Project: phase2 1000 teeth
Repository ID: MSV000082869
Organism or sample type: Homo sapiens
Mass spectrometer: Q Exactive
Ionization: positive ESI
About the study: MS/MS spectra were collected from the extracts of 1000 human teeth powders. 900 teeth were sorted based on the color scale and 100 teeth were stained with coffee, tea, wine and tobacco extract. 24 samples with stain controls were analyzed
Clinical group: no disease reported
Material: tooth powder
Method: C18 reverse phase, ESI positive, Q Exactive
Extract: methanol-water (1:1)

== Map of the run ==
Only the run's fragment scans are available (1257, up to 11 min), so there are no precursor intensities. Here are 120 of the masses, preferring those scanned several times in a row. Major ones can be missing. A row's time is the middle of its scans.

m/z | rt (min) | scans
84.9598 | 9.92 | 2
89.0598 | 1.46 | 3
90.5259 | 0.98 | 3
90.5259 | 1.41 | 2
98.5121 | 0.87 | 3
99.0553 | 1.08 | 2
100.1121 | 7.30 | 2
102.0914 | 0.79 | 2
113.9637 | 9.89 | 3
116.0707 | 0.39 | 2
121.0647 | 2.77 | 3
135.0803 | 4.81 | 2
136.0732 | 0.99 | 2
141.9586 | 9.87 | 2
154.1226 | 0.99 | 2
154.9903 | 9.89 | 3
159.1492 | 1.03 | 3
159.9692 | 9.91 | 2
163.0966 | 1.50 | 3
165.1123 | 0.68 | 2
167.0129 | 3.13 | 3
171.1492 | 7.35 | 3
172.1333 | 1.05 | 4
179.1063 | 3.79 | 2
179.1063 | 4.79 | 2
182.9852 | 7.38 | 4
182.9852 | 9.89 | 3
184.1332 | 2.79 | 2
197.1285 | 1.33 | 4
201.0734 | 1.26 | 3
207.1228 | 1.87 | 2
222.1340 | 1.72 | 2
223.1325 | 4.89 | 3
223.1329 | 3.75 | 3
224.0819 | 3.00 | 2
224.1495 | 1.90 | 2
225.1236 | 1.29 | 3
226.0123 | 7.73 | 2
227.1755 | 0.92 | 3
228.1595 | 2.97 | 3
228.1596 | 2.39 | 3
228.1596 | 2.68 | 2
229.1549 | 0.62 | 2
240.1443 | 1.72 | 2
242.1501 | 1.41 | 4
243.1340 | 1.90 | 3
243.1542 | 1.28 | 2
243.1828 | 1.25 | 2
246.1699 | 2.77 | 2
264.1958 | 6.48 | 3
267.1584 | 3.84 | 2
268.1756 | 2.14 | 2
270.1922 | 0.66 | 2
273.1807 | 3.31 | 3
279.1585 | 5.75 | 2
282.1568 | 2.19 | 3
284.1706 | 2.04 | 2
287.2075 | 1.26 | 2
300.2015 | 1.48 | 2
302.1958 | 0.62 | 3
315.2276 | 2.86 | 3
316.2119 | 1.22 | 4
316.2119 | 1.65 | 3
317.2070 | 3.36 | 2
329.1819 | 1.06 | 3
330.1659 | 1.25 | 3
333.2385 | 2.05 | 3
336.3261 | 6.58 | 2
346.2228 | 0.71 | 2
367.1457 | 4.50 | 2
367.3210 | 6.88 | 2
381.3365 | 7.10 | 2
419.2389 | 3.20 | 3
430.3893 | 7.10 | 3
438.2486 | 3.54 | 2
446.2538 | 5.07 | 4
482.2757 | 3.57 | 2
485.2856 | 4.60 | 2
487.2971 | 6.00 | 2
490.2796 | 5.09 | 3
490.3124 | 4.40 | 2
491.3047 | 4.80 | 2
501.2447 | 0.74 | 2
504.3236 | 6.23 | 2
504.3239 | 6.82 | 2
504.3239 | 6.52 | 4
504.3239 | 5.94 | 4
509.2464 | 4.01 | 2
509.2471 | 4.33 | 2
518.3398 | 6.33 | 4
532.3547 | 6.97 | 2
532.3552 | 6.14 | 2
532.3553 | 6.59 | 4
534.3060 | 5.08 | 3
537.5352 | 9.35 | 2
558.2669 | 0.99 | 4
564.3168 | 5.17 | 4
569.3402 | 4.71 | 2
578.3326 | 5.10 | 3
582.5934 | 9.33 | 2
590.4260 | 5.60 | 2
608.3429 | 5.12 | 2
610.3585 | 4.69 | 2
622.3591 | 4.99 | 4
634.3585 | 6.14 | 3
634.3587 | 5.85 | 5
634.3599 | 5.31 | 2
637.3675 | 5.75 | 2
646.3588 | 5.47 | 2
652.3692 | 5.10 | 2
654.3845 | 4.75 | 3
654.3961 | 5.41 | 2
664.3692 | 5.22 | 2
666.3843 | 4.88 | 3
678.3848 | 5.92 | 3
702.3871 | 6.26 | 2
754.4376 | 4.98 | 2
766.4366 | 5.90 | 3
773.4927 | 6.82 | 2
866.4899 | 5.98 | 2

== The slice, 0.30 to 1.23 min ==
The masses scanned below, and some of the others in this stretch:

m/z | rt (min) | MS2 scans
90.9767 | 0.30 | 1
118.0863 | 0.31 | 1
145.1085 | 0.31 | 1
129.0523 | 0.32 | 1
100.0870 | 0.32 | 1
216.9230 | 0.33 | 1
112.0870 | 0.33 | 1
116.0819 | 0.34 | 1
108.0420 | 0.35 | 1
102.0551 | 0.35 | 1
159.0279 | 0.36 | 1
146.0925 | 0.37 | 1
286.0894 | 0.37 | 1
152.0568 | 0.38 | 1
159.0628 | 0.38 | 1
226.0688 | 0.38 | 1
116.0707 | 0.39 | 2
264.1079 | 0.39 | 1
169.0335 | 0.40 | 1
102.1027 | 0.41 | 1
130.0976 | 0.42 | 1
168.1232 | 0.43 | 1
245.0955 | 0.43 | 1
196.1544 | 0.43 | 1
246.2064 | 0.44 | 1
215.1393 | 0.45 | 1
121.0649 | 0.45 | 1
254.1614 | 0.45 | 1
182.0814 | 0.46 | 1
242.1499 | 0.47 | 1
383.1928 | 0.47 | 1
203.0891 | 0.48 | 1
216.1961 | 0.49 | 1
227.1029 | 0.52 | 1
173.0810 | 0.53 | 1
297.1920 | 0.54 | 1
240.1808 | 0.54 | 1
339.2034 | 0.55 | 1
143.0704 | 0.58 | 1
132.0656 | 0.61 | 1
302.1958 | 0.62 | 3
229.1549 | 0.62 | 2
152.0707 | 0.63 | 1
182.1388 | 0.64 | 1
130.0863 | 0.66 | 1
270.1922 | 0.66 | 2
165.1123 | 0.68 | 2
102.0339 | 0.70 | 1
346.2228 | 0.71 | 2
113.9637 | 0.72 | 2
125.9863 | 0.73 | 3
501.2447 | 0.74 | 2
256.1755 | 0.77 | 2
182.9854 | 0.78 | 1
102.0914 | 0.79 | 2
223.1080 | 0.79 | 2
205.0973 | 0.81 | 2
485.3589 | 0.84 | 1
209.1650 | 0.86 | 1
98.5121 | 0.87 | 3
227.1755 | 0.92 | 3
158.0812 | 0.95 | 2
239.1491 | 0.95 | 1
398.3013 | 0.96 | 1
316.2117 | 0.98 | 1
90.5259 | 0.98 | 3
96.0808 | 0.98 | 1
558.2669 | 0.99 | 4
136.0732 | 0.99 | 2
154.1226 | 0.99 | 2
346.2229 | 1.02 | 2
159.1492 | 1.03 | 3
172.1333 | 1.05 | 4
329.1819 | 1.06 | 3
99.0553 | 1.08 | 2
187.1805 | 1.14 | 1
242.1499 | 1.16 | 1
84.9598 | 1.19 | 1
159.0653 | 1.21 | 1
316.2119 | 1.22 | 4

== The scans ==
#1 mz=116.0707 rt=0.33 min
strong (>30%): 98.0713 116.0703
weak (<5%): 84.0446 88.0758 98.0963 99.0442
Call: Composition C5H10NO2+; not identified further.

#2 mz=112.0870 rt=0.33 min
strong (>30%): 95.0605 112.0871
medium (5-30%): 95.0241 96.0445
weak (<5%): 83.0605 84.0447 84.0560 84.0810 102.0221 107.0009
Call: [M+H]+ of C5H9N3, probably Histamine, NCCc1c[nH]cn1.
Chance of each structure for C5H9N3 [M+H]+: Histamine, NCCc1c[nH]cn1 (81%); something else (19%)
Fragment ions: 83.0605 C4H7N2+ (loss of CH3N); 95.0605 C5H7N2+ (loss of NH3); 112.0871 C5H10N3+ (precursor)

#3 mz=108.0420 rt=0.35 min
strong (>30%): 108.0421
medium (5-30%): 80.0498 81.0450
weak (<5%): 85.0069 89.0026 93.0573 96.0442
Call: Formula: undetermined. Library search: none.

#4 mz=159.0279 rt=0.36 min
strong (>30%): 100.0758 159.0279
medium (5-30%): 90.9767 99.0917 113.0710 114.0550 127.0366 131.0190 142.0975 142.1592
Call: Ion formula probably C5H4N4NaO+. This ion alone may not settle the call. Some main peaks are unassigned, so the spectrum may be mixed.

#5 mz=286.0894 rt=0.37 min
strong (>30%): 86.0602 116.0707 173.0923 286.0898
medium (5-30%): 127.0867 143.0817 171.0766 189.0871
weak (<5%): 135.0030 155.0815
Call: Composition C10H17NNaO7+; not identified further. This ion alone may not settle the call.

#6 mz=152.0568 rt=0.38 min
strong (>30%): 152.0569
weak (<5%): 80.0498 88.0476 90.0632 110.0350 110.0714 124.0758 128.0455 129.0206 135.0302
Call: Composition C5H6N5O+; not identified further.

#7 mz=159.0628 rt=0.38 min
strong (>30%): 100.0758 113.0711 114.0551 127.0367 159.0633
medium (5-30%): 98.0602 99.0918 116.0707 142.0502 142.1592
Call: Losses from the precursor: CH4O to 127.0367. Fragments with one fitting formula: 114.0551 C5H8NO2+, 113.0711 C5H9N2O+. Formula: undetermined. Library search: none.

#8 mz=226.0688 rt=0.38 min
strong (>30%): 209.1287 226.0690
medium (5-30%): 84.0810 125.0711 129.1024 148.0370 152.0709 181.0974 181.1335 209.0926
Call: Ion formula probably C8H13NNaO5+. This ion alone may not settle the call. Some main peaks are unassigned, so the spectrum may be mixed.

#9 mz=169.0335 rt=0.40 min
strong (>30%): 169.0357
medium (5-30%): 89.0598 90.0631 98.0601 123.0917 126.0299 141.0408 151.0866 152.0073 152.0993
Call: Likely formula C5H4N4O3 ([M+H]+, ion C5H5N4O3+).

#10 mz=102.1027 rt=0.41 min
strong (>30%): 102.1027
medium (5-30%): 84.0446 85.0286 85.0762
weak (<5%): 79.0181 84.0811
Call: Likely formula C4H11N3 ([M+H]+, ion C4H12N3+).

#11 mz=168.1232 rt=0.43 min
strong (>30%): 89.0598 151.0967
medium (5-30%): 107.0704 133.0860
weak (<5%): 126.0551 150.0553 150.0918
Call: [M+NH4]+ of C6H14O4, probably Triethylene glycol, OCCOCCOCCO. Likely class: Organooxygen compounds.
Chance of each structure for C6H14O4 [M+NH4]+: Triethylene glycol, OCCOCCOCCO (81%); something else (19%)
Fragment ions: 89.0598 C4H9O2+ (*CCOCCO); 107.0704 C4H11O3+ (*OCCOCCO); 133.0860 C6H13O3+ (loss of H2O + NH3); 151.0967 C6H15O4+ (loss of NH3)

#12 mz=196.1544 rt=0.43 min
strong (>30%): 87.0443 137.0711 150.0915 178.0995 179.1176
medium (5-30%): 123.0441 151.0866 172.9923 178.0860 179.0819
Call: Formula: undetermined. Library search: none.

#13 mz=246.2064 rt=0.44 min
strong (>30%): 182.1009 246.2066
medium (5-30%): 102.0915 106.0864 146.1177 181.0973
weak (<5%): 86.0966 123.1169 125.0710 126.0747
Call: Composition C13H28NO3+; not identified further.
Chance of each structure for C13H27NO3 [M+H]+: CC1(C)CC(O)CC(C)(C)N1CCOCCO (in silico) (20%); CC1(C)CC(OCCO)CC(C)(C)N1CCO (7%); something else (73%)
Fragment ions: 86.0966 C5H12N+; 102.0915 C5H12NO+; 106.0864 C4H12NO2+; 123.1169 C9H15+; 146.1177 C7H16NO2+; 246.2066 C13H28NO3+ (precursor)

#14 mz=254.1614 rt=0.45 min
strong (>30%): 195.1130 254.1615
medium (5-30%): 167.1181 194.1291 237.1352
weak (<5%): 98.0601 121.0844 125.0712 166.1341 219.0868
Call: [M+H]+ of C11H19N5O2; a weak lead is Verpacamide A, NC(N)=NCCCC1NC(=O)C2CCCN2C1=O or something close to it.
Fragment ions: 167.1181 C9H15N2O+ (loss of C2H5N3O); 194.1291 C10H16N3O+ (loss of CH4N2O); 195.1130 C10H15N2O2+ (loss of CH5N3); 237.1352 C11H17N4O2+ (loss of NH3); 254.1615 C11H20N5O2+ (precursor)

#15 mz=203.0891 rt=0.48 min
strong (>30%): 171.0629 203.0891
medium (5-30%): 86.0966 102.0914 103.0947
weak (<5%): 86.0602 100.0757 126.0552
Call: Losses from the precursor: CH4O to 171.0629. Formula: undetermined. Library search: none.

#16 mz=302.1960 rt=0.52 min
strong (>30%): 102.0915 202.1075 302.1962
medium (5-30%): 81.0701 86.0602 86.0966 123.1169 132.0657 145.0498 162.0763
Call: Tentatively CC1(C)CC(OC(=O)CCC(=O)O)CC(C)(C)N1CCO (C15H27NO5, [M+H]+).
Chance of each structure for C15H27NO5 [M+H]+: CC1(C)CC(OC(=O)CCC(=O)O)CC(C)(C)N1CCO (54%); CC1(C)CC(O)CC(C)(C)N1CCOC(=O)CCC(=O)O (7%); CCON1C(C)(C)CC(OC(=O)CCC(=O)O)CC1(C)C (3%); something else (36%)
Fragment ions: 81.0701 C6H9+; 86.0602 C4H8NO+; 86.0966 C5H12N+; 102.0915 C5H12NO+; 123.1169 C9H15+; 132.0657 C5H10NO3+; 145.0498 C6H9O4+; 162.0763 C6H12NO4+; 202.1075 C9H16NO4+; 302.1962 C15H28NO5+ (precursor)

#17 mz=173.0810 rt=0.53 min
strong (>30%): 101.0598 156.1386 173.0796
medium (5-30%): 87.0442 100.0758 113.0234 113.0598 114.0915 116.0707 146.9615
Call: Composition C8H13O4+; not identified further.
Fragment ions: 87.0442 C4H7O2+ (loss of C4H6O2); 101.0598 C5H9O2+ (loss of C3H4O2); 113.0234 C5H5O3+ (loss of C3H8O); 113.0598 C6H9O2+ (loss of C2H4O2); 173.0796 C8H13O4+ (precursor)

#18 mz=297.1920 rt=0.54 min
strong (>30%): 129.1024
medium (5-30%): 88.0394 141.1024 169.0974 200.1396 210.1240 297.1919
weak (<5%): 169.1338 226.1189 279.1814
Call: Ion formula probably C14H25N4O3+. Likely class: Carboxylic acids and derivatives.
Chance of each structure for C14H24N4O3 [M+H]+: CC1NC(=O)C(CCCCN)NC(=O)C2CCCN2C1=O (9%); CC1NC(=O)C2CCCN2C(=O)C(CCCN)N(C)C1=O (in silico) (5%); CC1NC(=O)C2CCCN2C(=O)C(CCCCN)NC1=O (in silico) (4%); something else (82%)
Fragment ions: 88.0394 C3H6NO2+; 129.1024 C6H13N2O+; 141.1024 C7H13N2O+; 169.0974 C8H13N2O2+; 200.1396 C9H18N3O2+ (loss of C5H7NO); 210.1240 C10H16N3O2+ (loss of C4H9NO); 226.1189 C10H16N3O3+ (loss of C4H9N); 297.1919 C14H25N4O3+ (precursor)

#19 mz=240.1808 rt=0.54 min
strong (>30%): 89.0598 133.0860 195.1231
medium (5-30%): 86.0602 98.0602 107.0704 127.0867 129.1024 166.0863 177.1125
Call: [M+NH4]+ of C10H22O5; a weak lead is 3,6,9,12-Tetraoxatetradecan-1-ol, CCOCCOCCOCCOCCO or something close to it. Likely class: Organooxygen compounds.
Chance of each structure for C10H22O5 [M+NH4]+: 3,6,9,12-Tetraoxatetradecan-1-ol, CCOCCOCCOCCOCCO (41%); something else (59%)
Fragment ions: 89.0598 C4H9O2+; 107.0704 C4H11O3+; 177.1125 C8H17O4+; 195.1231 C8H19O5+ (loss of C2H7N)

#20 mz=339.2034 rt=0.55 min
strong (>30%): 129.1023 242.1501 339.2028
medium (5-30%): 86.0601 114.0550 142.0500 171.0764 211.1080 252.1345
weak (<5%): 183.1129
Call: Likely formula C16H26N4O4 ([M+H]+, ion C16H27N4O4+).
Fragment ions: 86.0601 C4H8NO+; 114.0550 C5H8NO2+; 129.1023 C6H13N2O+; 142.0500 C6H8NO3+; 171.0764 C7H11N2O3+; 183.1129 C9H15N2O2+; 211.1080 C10H15N2O3+; 242.1501 C11H20N3O3+ (loss of C5H7NO); 252.1345 C12H18N3O3+ (loss of C4H9NO); 339.2028 C16H27N4O4+ (precursor)

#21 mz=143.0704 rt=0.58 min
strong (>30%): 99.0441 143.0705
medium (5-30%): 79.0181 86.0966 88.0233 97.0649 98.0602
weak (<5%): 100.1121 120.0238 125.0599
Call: Losses from the precursor: CH2O2 to 97.0649. Fragments with one fitting formula: 99.0441 C5H7O2+, 98.0602 C5H8NO+, 97.0649 C6H9O+. Formula: undetermined. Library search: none.

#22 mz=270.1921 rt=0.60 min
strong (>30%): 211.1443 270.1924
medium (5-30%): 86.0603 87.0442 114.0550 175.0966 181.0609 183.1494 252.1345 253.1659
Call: [M+H]+ of C12H23N5O2; a weak lead is cyclo(L-Leu-Arg), CC(C)CC1NC(=O)C(CCCNC(=N)N)NC1=O or something close to it. Likely class: Carboxylic acids and derivatives.
Chance of each structure for C12H23N5O2 [M+H]+: cyclo(L-Leu-Arg), CC(C)CC1NC(=O)C(CCCNC(=N)N)NC1=O (42%); CCC(C)C1NC(=O)C(CCCNC(=N)N)NC1=O (in silico) (8%); something else (50%)
Fragment ions: 86.0603 C4H8NO+; 87.0442 C4H7O2+; 114.0550 C5H8NO2+; 183.1494 C10H19N2O+ (loss of C2H5N3O); 211.1443 C11H19N2O2+ (loss of CH5N3); 253.1659 C12H21N4O2+ (loss of NH3); 270.1924 C12H24N5O2+ (precursor)

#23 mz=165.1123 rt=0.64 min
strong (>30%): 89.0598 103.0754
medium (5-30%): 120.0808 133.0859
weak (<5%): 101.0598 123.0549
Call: [M+H]+ of C7H16O4, probably Triethylene glycol monomethyl ether, COCCOCCOCCO. Likely class: Organooxygen compounds.
Chance of each structure for C7H16O4 [M+H]+: Triethylene glycol monomethyl ether, COCCOCCOCCO (85%); something else (15%)
Fragment ions: 89.0598 C4H9O2+ (loss of C3H8O2); 103.0754 C5H11O2+ (*CCOCCOC); 133.0859 C6H13O3+ (loss of CH4O)

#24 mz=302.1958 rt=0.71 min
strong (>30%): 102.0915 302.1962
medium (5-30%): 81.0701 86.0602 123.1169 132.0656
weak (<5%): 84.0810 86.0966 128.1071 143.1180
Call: Tentatively CC1(C)CC(OC(=O)CCC(=O)O)CC(C)(C)N1CCO (C15H27NO5, [M+H]+).
Chance of each structure for C15H27NO5 [M+H]+: CC1(C)CC(OC(=O)CCC(=O)O)CC(C)(C)N1CCO (56%); CC1(C)CC(O)CC(C)(C)N1CCOC(=O)CCC(=O)O (7%); CCON1C(C)(C)CC(OC(=O)CCC(=O)O)CC1(C)C (3%); something else (34%)
Fragment ions: 81.0701 C6H9+; 86.0602 C4H8NO+; 102.0915 C5H12NO+; 123.1169 C9H15+; 132.0656 C5H10NO3+; 302.1962 C15H28NO5+ (precursor)

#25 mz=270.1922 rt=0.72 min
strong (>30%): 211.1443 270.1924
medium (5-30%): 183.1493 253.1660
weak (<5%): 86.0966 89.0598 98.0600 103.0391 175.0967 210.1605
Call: [M+H]+ of C12H23N5O2; a weak lead is cyclo(L-Leu-Arg), CC(C)CC1NC(=O)C(CCCNC(=N)N)NC1=O or something close to it. Likely class: Carboxylic acids and derivatives.
Chance of each structure for C12H23N5O2 [M+H]+: cyclo(L-Leu-Arg), CC(C)CC1NC(=O)C(CCCNC(=N)N)NC1=O (42%); CCC(C)C1NC(=O)C(CCCNC(=N)N)NC1=O (in silico) (8%); something else (50%)
Fragment ions: 98.0600 C5H8NO+; 183.1493 C10H19N2O+ (loss of C2H5N3O); 210.1605 C11H20N3O+ (loss of CH4N2O); 211.1443 C11H19N2O2+ (loss of CH5N3); 253.1660 C12H21N4O2+ (loss of NH3); 270.1924 C12H24N5O2+ (precursor)

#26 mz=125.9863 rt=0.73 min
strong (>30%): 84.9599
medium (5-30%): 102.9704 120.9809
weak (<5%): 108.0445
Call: Probably not a sample metabolite as such: calcium adduct ion, CaC3H4NO2+.

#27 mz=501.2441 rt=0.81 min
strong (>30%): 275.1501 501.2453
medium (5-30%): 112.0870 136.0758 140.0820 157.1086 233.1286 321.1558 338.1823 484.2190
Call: [M+H]+ of C24H32N6O6; probably Arg-Tyr-Tyr, NC(N)=NCCCC(N)C(=O)NC(Cc1ccc(O)cc1)C(=O)NC(Cc1ccc(O)cc1)C(=O)O or a near isomer. Likely class: Polypeptides.
Fragment ions: 112.0870 C5H10N3+; 136.0758 C8H10NO+; 140.0820 C6H10N3O+; 157.1086 C6H13N4O+; 233.1286 C13H17N2O2+; 321.1558 C15H21N4O4+; 338.1823 C15H24N5O4+; 484.2190 C24H30N5O6+ (loss of NH3); 501.2453 C24H33N6O6+ (precursor)

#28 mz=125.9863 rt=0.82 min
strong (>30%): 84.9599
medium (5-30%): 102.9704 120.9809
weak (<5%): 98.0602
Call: Probably not a sample metabolite as such: calcium adduct ion, CaC3H4NO2+.

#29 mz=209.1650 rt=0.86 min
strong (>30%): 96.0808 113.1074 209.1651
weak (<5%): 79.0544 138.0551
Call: Composition C12H21N2O+; not identified further.
Chance of each structure for C12H20N2O [M+H]+: 1-(3,4,5,6-tetrahydro-2H-azepin-7-yl)azepan-2-one, O=C1CCCCCN1C1=NCCCCC1 (12%); something else (88%)
Fragment ions: 96.0808 C6H10N+; 113.1074 C6H13N2+ (loss of C6H8O); 209.1651 C12H21N2O+ (precursor)

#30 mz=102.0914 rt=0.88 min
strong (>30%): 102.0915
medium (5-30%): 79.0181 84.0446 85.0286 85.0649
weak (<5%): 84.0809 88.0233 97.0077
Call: Composition C5H12NO+; not identified further.

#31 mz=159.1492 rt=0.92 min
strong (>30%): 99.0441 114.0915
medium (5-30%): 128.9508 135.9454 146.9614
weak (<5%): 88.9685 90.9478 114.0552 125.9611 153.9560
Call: Ion formula probably C8H19N2O+.

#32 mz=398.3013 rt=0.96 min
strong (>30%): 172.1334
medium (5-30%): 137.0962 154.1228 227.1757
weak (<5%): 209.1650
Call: Ion formula probably C21H40N3O4+. Likely class: Carboxylic acids and derivatives.
Chance of each structure for C21H39N3O4 [M+H]+: CNC(C(=O)NC(C(=O)N(C)C(C=C(C)C(=O)O)C(C)C)C(C)(C)C)C(C)C (13%); something else (87%)
Fragment ions: 137.0962 C9H13O+; 154.1228 C9H16NO+; 172.1334 C9H18NO2+; 227.1757 C12H23N2O2+

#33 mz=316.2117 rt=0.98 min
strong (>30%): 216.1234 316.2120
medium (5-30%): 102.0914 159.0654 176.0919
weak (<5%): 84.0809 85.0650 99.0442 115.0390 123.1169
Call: Tentatively COC(=O)CCC(=O)OCCN1C(C)(C)CC(O)CC1(C)C (C16H29NO5, [M+H]+).
Chance of each structure for C16H29NO5 [M+H]+: COC(=O)CCC(=O)OCCN1C(C)(C)CC(O)CC1(C)C (66%); C=C(CC(=O)OC)OOCCN1C(C)(C)CC(O)CC1(C)C (6%); COC(=O)CCC(=O)OCCN1C(C)(C)CCC(O)C1(C)C (3%); something else (25%)
Fragment ions: 84.0809 C5H10N+; 85.0650 C5H9O+; 99.0442 C5H7O2+; 102.0914 C5H12NO+; 115.0390 C5H7O3+; 159.0654 C7H11O4+; 176.0919 C7H14NO4+; 216.1234 C10H18NO4+; 316.2120 C16H30NO5+ (precursor)

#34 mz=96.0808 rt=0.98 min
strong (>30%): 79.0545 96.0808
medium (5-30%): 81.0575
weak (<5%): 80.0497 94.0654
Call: Composition C6H10N+; not identified further.
Fragment ions: 79.0545 C6H7+ (loss of NH3); 80.0497 C5H6N+ (loss of CH4); 96.0808 C6H10N+ (precursor)

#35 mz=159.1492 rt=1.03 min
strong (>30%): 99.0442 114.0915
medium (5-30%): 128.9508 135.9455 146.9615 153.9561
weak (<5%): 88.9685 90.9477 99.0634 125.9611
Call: Ion formula probably C8H19N2O+.
Fragment ions: 114.0915 C6H12NO+ (loss of C2H7N)

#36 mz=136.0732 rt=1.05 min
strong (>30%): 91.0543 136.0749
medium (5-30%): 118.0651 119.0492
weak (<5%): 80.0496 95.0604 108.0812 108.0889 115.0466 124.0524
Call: Composition C6H11NNaO+; not identified further. This ion alone may not settle the call.

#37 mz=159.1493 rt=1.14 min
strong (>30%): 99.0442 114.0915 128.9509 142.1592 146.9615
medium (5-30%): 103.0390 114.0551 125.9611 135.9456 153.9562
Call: Ion formula probably C8H19N2O+. Some main peaks are unassigned, so the spectrum may be mixed.

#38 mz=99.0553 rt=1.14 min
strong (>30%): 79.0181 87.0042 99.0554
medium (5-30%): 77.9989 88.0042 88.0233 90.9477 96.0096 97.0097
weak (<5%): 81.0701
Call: Composition C4H7N2O+; not identified further. A better scan would help confirm this. Some main peaks are unassigned, so the spectrum may be mixed.

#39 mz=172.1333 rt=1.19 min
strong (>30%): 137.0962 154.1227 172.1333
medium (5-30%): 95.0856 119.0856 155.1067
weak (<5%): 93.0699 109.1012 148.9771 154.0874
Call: [M+H]+ of gabapentin (C9H17NO2); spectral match. NCC1(CC(=O)O)CCCCC1.
Fragment ions: 93.0699 C7H9+; 95.0856 C7H11+ (loss of C2H7NO2); 109.1012 C8H13+ (loss of CH5NO2); 119.0856 C9H11+ (loss of 2 H2O + NH3); 137.0962 C9H13O+ (loss of H2O + NH3); 154.1227 C9H16NO+ (loss of H2O); 155.1067 C9H15O2+ (loss of NH3); 172.1333 C9H18NO2+ (precursor)

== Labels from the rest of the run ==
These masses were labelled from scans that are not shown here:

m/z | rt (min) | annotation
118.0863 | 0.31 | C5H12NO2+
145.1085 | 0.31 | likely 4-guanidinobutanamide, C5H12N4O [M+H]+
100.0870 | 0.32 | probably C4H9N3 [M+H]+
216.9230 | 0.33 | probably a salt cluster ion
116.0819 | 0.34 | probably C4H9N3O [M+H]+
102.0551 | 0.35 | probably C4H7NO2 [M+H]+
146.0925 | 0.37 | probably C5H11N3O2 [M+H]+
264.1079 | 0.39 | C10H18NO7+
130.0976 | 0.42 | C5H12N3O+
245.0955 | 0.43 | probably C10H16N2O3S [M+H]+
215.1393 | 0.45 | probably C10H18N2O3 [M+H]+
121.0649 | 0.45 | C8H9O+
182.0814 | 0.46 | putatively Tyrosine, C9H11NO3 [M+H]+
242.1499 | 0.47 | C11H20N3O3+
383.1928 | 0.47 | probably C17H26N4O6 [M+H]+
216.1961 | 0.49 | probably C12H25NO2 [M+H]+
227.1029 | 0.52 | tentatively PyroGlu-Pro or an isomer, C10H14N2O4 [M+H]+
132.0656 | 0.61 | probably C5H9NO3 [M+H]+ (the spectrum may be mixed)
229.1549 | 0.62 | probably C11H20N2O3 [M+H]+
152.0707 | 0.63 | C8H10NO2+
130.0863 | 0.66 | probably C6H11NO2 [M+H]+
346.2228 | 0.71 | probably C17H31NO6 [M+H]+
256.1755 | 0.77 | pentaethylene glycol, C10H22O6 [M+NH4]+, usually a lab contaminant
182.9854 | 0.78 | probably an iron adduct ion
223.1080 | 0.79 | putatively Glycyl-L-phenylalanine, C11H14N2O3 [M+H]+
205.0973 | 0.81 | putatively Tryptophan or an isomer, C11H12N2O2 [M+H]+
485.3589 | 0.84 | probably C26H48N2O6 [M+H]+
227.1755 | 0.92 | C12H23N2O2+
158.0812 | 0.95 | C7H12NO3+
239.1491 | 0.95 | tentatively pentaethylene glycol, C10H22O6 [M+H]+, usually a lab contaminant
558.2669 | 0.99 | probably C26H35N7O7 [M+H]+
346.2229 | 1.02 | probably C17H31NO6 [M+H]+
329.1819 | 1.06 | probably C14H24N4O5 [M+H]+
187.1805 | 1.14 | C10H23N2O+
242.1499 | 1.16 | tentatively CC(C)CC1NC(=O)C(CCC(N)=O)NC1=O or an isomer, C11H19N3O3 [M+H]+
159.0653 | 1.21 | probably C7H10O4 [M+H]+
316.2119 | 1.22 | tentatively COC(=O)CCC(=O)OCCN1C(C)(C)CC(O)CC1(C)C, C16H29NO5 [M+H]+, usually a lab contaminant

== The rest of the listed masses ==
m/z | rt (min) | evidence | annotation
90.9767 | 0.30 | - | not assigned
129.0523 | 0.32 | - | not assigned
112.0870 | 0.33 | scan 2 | likely Histamine, C5H9N3 [M+H]+
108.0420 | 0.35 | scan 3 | not assigned
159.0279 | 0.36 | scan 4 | tentatively C5H4N4NaO+ (the spectrum may be mixed)
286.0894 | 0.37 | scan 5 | probably C10H17NNaO7+
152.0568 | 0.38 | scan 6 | probably C5H6N5O+
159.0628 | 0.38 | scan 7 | not assigned
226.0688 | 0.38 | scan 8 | tentatively C8H13NNaO5+ (the spectrum may be mixed)
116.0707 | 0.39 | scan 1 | probably C5H10NO2+
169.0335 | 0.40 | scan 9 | probably C5H4N4O3 [M+H]+
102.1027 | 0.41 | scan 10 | probably C4H11N3 [M+H]+
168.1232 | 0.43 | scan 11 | likely Triethylene glycol, C6H14O4 [M+NH4]+, usually a lab contaminant
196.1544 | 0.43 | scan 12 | not assigned
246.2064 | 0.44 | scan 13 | C13H28NO3+
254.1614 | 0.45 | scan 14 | tentatively Verpacamide A or an isomer, C11H19N5O2 [M+H]+
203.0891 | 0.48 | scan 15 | not assigned
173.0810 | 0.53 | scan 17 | C8H13O4+
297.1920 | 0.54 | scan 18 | tentatively C14H25N4O3+
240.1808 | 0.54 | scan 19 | tentatively 3,6,9,12-Tetraoxatetradecan-1-ol or an isomer, C10H22O5 [M+NH4]+, usually a lab contaminant
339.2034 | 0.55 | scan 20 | probably C16H26N4O4 [M+H]+
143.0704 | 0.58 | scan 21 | not assigned
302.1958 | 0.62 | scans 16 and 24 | tentatively CC1(C)CC(OC(=O)CCC(=O)O)CC(C)(C)N1CCO, C15H27NO5 [M+H]+, usually a lab contaminant
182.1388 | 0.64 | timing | probably [M+NH4]+ of the molecule that gives 165.1123 (likely Triethylene glycol monomethyl ether), usually a lab contaminant
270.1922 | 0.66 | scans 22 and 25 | tentatively cyclo(L-Leu-Arg) or an isomer, C12H23N5O2 [M+H]+
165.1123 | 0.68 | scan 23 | likely Triethylene glycol monomethyl ether, C7H16O4 [M+H]+, usually a lab contaminant
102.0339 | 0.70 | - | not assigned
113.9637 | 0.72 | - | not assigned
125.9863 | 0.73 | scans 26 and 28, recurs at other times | probably a calcium adduct ion (perhaps background, or a peak's tail)
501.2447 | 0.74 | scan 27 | likely Arg-Tyr-Tyr or an isomer, C24H32N6O6 [M+H]+
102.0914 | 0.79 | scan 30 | probably C5H12NO+
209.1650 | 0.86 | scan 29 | C12H21N2O+
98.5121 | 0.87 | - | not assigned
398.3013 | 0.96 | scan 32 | tentatively C21H40N3O4+
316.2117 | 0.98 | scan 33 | tentatively COC(=O)CCC(=O)OCCN1C(C)(C)CC(O)CC1(C)C, C16H29NO5 [M+H]+, usually a lab contaminant
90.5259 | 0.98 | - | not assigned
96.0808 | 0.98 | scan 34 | C6H10N+
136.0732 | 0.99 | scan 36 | probably C6H11NNaO+
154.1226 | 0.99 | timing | probably [M+H-H2O]+ of the molecule that gives 172.1333 (putatively gabapentin)
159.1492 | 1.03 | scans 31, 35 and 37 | tentatively C8H19N2O+
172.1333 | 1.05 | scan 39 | putatively gabapentin, C9H17NO2 [M+H]+
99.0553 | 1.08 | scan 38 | probably C4H7N2O+ (the spectrum may be mixed)
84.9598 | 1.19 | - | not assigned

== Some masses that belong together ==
- At 0.68 min, 2 masses probably come from one molecule, likely Triethylene glycol monomethyl ether (C7H16O4), usually a lab contaminant: 165.1123 [M+H]+ and 182.1388 [M+NH4]+.
- At 1.05 min, 2 masses probably come from one molecule, putatively gabapentin (C9H17NO2): 172.1333 [M+H]+ and 154.1226 [M+H-H2O]+.